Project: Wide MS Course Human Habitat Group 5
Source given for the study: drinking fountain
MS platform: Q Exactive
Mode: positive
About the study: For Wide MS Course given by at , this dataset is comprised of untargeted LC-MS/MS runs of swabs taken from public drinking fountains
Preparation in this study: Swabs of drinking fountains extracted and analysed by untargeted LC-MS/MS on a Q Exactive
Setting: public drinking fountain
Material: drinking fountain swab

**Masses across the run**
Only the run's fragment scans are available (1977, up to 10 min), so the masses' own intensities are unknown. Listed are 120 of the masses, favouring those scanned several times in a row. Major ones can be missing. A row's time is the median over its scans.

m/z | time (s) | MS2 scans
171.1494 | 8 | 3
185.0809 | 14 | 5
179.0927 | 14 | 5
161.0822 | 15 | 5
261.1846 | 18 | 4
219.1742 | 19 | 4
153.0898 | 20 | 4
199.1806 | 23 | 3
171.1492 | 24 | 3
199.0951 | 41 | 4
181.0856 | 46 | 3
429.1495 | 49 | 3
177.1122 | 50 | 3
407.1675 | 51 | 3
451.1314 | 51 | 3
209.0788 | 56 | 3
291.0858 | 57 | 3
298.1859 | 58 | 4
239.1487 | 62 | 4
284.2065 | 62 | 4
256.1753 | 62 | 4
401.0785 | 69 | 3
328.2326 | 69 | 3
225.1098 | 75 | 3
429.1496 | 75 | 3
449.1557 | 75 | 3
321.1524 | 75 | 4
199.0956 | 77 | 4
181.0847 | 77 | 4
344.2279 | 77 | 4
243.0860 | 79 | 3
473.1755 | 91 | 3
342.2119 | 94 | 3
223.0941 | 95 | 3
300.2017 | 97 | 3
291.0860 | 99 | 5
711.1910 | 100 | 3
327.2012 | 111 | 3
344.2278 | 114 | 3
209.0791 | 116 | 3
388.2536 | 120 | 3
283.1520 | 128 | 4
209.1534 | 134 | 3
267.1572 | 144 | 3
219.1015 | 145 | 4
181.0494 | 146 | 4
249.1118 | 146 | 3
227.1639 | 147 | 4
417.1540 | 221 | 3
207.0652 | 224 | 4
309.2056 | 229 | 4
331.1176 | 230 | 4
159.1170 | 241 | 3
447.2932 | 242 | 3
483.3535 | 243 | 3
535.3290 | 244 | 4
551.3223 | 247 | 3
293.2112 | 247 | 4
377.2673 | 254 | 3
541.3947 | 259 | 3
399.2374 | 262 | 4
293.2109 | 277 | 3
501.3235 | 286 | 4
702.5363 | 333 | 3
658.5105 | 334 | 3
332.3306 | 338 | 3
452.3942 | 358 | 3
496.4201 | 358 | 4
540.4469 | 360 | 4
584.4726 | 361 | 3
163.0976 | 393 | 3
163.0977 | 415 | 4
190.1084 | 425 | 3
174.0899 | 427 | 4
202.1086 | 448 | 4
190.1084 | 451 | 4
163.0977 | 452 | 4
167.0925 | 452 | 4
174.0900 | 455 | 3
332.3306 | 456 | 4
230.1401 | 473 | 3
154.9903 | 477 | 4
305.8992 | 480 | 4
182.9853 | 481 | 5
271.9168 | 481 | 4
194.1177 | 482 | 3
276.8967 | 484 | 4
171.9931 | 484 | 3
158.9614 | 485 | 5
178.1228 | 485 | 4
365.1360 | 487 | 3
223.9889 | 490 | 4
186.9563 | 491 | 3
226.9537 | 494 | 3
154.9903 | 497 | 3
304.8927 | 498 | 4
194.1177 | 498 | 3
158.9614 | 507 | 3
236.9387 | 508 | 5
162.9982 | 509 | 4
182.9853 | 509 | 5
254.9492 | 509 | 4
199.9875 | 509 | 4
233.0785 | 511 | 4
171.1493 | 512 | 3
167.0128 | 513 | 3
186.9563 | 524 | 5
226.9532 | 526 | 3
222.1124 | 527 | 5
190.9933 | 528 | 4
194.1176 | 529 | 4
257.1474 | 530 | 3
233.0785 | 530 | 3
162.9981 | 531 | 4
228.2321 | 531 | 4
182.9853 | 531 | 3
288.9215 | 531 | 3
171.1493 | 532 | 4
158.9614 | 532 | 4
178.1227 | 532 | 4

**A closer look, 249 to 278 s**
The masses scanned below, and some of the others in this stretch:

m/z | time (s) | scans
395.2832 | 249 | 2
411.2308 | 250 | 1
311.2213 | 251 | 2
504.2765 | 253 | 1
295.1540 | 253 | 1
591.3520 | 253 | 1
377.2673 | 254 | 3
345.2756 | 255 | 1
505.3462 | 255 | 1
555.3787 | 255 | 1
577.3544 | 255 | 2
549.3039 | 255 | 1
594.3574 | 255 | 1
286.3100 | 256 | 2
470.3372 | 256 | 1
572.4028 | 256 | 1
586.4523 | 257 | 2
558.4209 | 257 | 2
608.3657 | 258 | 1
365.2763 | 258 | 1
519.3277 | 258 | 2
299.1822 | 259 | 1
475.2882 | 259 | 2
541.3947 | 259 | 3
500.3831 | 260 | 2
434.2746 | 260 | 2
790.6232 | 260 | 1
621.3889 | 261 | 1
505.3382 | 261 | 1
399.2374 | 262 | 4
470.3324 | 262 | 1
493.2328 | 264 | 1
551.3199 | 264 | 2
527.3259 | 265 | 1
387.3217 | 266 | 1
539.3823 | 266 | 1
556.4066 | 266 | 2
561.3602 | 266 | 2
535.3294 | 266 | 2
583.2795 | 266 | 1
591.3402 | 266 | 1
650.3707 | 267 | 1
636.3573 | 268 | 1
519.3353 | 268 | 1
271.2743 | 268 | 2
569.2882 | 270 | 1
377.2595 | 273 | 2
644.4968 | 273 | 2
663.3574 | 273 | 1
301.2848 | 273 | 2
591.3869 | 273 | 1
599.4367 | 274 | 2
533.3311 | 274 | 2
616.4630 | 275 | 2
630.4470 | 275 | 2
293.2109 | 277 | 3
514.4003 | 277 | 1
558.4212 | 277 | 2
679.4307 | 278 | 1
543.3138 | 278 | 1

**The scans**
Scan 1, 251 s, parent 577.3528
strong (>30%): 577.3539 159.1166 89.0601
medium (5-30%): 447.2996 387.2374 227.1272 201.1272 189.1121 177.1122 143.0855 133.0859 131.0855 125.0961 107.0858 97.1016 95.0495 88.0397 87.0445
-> Ion formula probably C40H46N2Na+. Another ion of the same compound would help confirm this.

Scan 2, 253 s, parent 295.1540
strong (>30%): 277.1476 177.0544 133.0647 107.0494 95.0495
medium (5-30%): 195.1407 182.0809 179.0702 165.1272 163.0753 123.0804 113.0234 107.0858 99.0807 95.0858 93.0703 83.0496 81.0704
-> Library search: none. Candidate ion formulas, none certain: C16H23O5+, score 0.58. The first would be C16H22O5 as [M+H]+. Assuming C16H23O5+: assigned product ions: 177.0544 C10H9O3+, 133.0647 C9H9O+, 107.0494 C7H7O+.

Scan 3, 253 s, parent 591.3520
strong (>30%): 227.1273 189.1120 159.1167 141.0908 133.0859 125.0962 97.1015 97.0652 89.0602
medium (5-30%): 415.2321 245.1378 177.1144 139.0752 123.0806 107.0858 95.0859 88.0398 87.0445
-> Fragment formulas: 227.1273 C12H19O4+, 189.1120 C9H17O4+, 159.1167 C12H15+, 125.0962 C8H13O+. Ion formula probably C33H51O9+. Estimated probability 0.60.

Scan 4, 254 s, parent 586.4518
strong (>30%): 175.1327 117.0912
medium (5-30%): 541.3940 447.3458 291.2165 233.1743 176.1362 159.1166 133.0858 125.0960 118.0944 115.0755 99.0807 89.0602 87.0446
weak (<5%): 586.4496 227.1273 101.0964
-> Ion formula probably C29H64NO10+. The call may need more than this one scan. Estimated probability 0.64.

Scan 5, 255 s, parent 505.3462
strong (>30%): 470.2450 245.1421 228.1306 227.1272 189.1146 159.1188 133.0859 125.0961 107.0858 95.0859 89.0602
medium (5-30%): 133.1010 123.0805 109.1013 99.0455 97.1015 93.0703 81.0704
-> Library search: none. No confident formula. Fragments with one fitting formula: 125.0961 C8H13O+, 107.0858 C8H11+, 95.0859 C7H11+, 89.0602 C4H9O2+, 81.0704 C6H9+.

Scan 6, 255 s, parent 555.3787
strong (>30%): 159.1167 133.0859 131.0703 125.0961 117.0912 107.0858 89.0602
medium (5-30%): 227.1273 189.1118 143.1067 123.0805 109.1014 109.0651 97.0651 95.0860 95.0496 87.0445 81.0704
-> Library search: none. No confident formula. Fragments with one fitting formula: 159.1167 C12H15+, 131.0703 C6H11O3+, 125.0961 C8H13O+, 117.0912 C6H13O2+, 89.0602 C4H9O2+.

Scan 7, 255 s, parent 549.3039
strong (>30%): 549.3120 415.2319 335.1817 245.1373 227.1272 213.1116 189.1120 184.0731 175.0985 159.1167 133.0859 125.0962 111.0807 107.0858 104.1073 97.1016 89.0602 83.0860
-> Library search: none. No confident formula. Fragments with one fitting formula: 159.1167 C12H15+, 125.0962 C8H13O+, 104.1073 C5H14NO+, 89.0602 C4H9O2+, 83.0860 C6H11+.

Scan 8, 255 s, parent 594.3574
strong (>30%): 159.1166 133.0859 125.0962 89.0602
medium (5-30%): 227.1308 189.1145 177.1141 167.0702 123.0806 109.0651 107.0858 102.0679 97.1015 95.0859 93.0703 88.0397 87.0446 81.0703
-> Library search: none. No confident formula. Fragments with one fitting formula: 159.1166 C12H15+, 125.0962 C8H13O+, 107.0858 C8H11+, 89.0602 C4H9O2+, 87.0446 C4H7O2+.

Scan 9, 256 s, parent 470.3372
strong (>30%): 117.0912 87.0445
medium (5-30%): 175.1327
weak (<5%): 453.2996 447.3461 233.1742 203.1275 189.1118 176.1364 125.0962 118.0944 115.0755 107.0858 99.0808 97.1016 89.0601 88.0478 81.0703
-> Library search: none. Candidate ion formulas, none certain: C28H44N3O3+, score 0.27. Fragments with one fitting formula: 117.0912 C6H13O2+, 87.0445 C4H7O2+.

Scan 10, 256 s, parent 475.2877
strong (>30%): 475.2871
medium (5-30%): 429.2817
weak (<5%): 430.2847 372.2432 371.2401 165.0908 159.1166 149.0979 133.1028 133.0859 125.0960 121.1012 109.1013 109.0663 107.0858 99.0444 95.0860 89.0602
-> Ion formula probably C22H44NaO9+. Another ion of the same compound would help confirm this. Estimated probability 0.72.

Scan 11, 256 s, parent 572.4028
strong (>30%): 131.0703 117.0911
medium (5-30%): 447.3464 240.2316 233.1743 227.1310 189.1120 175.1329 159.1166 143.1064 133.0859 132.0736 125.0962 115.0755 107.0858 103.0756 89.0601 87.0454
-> Ion C27H58NO11+, likely [M+NH4]+ of C27H54O11; structure open. This scan alone may not settle the call. Estimated probability 0.90.
Possible structures for C27H54O11 [M+NH4]+ (probability):
- CC(O)COC(C)COC(C)COC(C)COC(C)COC(C)COC(C)COC(C)COC(C)C(=O)O (in silico), p=8%
- CC(O)COC(C)COC(C)COC(C)COC(C)COC(C)COC(C)COC(C)COCCC(=O)O, p=5%
- CC(O)COC(C)COC(C)COC(C)C(=O)OC(C)COC(C)COC(C)COC(C)COC(C)CO, p=5%
- not listed, p=82%

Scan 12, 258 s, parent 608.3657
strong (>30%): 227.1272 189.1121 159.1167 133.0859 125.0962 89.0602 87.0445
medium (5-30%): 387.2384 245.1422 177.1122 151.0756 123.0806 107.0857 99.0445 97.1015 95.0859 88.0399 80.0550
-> Ion formula probably C29H54NO12+. This scan alone may not settle the call. Estimated probability 0.83.

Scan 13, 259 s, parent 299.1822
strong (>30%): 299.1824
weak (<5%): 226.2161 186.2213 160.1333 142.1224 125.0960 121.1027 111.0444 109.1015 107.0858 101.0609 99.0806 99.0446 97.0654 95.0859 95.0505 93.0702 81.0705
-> Composition C14H28NaO5+; not identified further. Another ion of the same compound would help confirm this.

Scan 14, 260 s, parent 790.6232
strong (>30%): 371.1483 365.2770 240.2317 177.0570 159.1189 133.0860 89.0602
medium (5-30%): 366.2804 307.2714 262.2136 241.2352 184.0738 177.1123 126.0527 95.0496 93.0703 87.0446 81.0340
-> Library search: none. No confident formula. Fragments with one fitting formula: 95.0496 C6H7O+, 93.0703 C7H9+, 89.0602 C4H9O2+, 87.0446 C4H7O2+, 81.0340 C5H5O+.

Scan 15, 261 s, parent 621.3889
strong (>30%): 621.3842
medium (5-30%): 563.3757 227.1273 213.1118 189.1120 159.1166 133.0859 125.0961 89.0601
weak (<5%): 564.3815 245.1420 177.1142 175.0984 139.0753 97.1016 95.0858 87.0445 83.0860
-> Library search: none. No confident formula. Fragments with one fitting formula: 159.1166 C12H15+, 125.0961 C8H13O+, 97.1016 C7H13+, 89.0601 C4H9O2+, 87.0445 C4H7O2+.

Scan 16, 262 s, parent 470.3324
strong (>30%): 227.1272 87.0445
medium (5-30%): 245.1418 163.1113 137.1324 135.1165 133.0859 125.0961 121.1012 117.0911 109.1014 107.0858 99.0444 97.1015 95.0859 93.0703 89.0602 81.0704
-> Ion C22H48NO9+, likely [M+NH4]+ of C22H44O9; structure open. This scan alone may not settle the call. Estimated probability 0.88.

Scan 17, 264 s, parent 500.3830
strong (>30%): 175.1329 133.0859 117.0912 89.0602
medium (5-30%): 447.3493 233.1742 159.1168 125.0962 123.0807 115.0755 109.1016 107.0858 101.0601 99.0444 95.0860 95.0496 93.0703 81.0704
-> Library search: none. No confident formula. Fragments with one fitting formula: 117.0912 C6H13O2+, 101.0601 C5H9O2+, 99.0444 C5H7O2+, 89.0602 C4H9O2+, 81.0704 C6H9+.

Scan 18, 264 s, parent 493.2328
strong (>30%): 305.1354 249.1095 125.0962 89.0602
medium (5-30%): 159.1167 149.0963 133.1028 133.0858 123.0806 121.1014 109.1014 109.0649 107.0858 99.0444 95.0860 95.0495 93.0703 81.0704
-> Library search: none. No confident formula. Fragments with one fitting formula: 125.0962 C8H13O+, 123.0806 C8H11O+, 107.0858 C8H11+, 99.0444 C5H7O2+, 89.0602 C4H9O2+.

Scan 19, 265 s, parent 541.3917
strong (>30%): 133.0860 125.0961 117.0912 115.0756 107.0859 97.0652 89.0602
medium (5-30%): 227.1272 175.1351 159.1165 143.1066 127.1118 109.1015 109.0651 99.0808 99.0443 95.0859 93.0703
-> Assigned product ions: 125.0961 C8H13O+, 117.0912 C6H13O2+, 115.0756 C6H11O2+, 107.0859 C8H11+, 97.0652 C6H9O+, 89.0602 C4H9O2+. Tentatively PPG (9), CC(O)COC(C)COC(C)COC(C)COC(C)COC(C)COC(C)COC(C)COC(C)CO or a related isomer (C27H56O10, [M+H]+). Estimated probability 0.64.
Possible structures for C27H56O10 [M+H]+ (probability):
- PPG (9), CC(O)COC(C)COC(C)COC(C)COC(C)COC(C)COC(C)COC(C)COC(C)CO, p=32%
- not listed, p=68%

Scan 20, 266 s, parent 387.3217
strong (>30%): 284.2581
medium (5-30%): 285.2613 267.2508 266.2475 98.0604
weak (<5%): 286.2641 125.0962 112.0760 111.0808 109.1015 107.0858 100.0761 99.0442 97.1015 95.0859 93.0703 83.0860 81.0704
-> Peaks explained: 284.2581 C17H34NO2+, 266.2475 C17H32NO+, 100.0761 C5H10NO+, 98.0604 C5H8NO+. Ion C21H43N2O4+, likely [M+H]+ of C21H42N2O4; structure open. Estimated probability 0.80. Likely class: Carboxylic acids and derivatives.
Possible structures for C21H42N2O4 [M+H]+ (probability):
- CCCCCCCCCCCC(O)CC(=O)NCCC[N+](C)(C)CC(=O)[O-] (in silico), p=7%
- C[N+](C)(CCCNC(=O)CCCCCCCCCCCCCO)CC(=O)[O-] (in silico), p=3%
- not listed, p=90%

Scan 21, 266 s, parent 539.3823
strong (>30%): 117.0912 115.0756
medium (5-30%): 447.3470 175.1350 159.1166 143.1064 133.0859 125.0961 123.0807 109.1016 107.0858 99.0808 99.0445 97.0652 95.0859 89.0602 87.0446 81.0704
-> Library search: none. Candidate ion formulas, none certain: C33H51N2O4+, score 0.10. Fragments with one fitting formula: 125.0961 C8H13O+, 117.0912 C6H13O2+, 115.0756 C6H11O2+, 97.0652 C6H9O+, 89.0602 C4H9O2+.

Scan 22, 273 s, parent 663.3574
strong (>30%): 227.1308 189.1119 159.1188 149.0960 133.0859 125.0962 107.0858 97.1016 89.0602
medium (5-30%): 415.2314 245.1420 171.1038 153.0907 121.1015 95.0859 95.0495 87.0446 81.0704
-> Peaks explained: 189.1119 C9H17O4+, 149.0960 C10H13O+, 125.0962 C8H13O+, 107.0858 C8H11+, 97.1016 C7H13+, 89.0602 C4H9O2+. Ion C32H55O14+, likely [M+H]+ of C32H54O14; structure open. Estimated probability 0.87.

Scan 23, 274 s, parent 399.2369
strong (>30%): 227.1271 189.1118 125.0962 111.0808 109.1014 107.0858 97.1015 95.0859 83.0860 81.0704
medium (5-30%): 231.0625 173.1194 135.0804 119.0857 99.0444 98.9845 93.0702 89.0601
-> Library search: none. Candidate ion formulas, none certain: C21H35O7+, score 0.78. Assuming C21H35O7+: fragment formulas: 189.1118 C9H17O4+, 125.0962 C8H13O+, 109.1014 C8H13+, 97.1015 C7H13+.

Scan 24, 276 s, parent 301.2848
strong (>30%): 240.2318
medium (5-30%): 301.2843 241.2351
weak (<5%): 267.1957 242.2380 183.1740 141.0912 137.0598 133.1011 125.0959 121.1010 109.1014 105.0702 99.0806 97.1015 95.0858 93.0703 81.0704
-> Peaks explained: 240.2318 C15H30NO+, 95.0858 C7H11+. [M+H]+ of C17H36N2O2; probably lauramidopropyl dimethylamine oxide, CCCCCCCCCCCC(=O)NCCC[N+](C)(C)[O-] or a near isomer. Estimated probability 0.75. Likely class: Fatty Acyls.

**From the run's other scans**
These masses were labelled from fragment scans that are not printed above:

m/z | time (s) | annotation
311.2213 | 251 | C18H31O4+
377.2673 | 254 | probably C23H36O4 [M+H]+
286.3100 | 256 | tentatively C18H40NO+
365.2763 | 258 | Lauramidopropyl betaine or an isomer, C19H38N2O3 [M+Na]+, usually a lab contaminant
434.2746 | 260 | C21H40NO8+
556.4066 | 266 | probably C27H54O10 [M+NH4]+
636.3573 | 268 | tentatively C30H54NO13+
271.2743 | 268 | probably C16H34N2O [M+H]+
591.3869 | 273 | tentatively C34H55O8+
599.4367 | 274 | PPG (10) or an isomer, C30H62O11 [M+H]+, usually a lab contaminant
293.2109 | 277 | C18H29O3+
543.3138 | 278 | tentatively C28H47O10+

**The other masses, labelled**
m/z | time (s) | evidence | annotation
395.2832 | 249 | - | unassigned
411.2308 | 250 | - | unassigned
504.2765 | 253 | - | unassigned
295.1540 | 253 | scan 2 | unassigned
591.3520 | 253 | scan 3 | tentatively C33H51O9+
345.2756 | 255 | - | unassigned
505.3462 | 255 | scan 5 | unassigned
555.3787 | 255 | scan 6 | unassigned
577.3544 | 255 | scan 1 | tentatively C40H46N2Na+
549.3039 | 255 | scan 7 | unassigned
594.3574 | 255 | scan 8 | unassigned
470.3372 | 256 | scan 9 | unassigned
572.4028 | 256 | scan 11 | probably C27H54O11 [M+NH4]+
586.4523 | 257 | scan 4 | tentatively C29H64NO10+
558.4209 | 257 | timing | probably [M+NH4]+ of the molecule that gives 541.3947 (tentatively PPG (9) or an isomer), usually a lab contaminant
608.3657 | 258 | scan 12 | tentatively C29H54NO12+
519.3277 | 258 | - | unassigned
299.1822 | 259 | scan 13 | probably C14H28NaO5+
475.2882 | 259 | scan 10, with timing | probably [M+Na]+ of the molecule that gives 470.3324 (C22H44O9)
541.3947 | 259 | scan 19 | tentatively PPG (9) or an isomer, C27H56O10 [M+H]+, usually a lab contaminant
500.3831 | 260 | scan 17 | unassigned
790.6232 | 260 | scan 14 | unassigned
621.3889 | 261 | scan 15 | unassigned
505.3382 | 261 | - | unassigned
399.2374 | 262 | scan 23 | unassigned
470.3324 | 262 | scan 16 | probably C22H44O9 [M+NH4]+
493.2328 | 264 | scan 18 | unassigned
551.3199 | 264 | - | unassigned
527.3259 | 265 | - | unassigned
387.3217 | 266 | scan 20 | probably C21H42N2O4 [M+H]+
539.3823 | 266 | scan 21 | unassigned
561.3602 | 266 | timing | probably [M+Na]+ of the molecule that gives 556.4066 (C27H54O10)
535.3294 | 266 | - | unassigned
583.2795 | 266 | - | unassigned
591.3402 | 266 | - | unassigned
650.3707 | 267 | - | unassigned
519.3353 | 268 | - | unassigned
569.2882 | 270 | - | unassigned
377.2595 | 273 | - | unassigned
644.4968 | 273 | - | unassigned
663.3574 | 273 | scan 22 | probably C32H54O14 [M+H]+
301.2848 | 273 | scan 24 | likely lauramidopropyl dimethylamine oxide or an isomer, C17H36N2O2 [M+H]+, usually a lab contaminant
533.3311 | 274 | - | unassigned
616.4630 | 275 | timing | probably [M+NH4]+ of the molecule that gives 599.4367 (PPG (10) or an isomer), usually a lab contaminant
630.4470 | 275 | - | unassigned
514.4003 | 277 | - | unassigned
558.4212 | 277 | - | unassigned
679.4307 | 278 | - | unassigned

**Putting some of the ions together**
- At 259 s, 2 masses probably come from one molecule, tentatively PPG (9) or an isomer (C27H56O10), usually a lab contaminant: 541.3947 [M+H]+ and 558.4209 [M+NH4]+.
- At 262 s, 2 masses probably come from one molecule, C22H44O9: 470.3324 [M+NH4]+ and 475.2882 [M+Na]+.
- At 266 s, 2 masses probably come from one molecule, C27H54O10: 556.4066 [M+NH4]+ and 561.3602 [M+Na]+.
- At 274 s, 2 masses probably come from one molecule, PPG (10) or an isomer (C30H62O11), usually a lab contaminant: 599.4367 [M+H]+ and 616.4630 [M+NH4]+.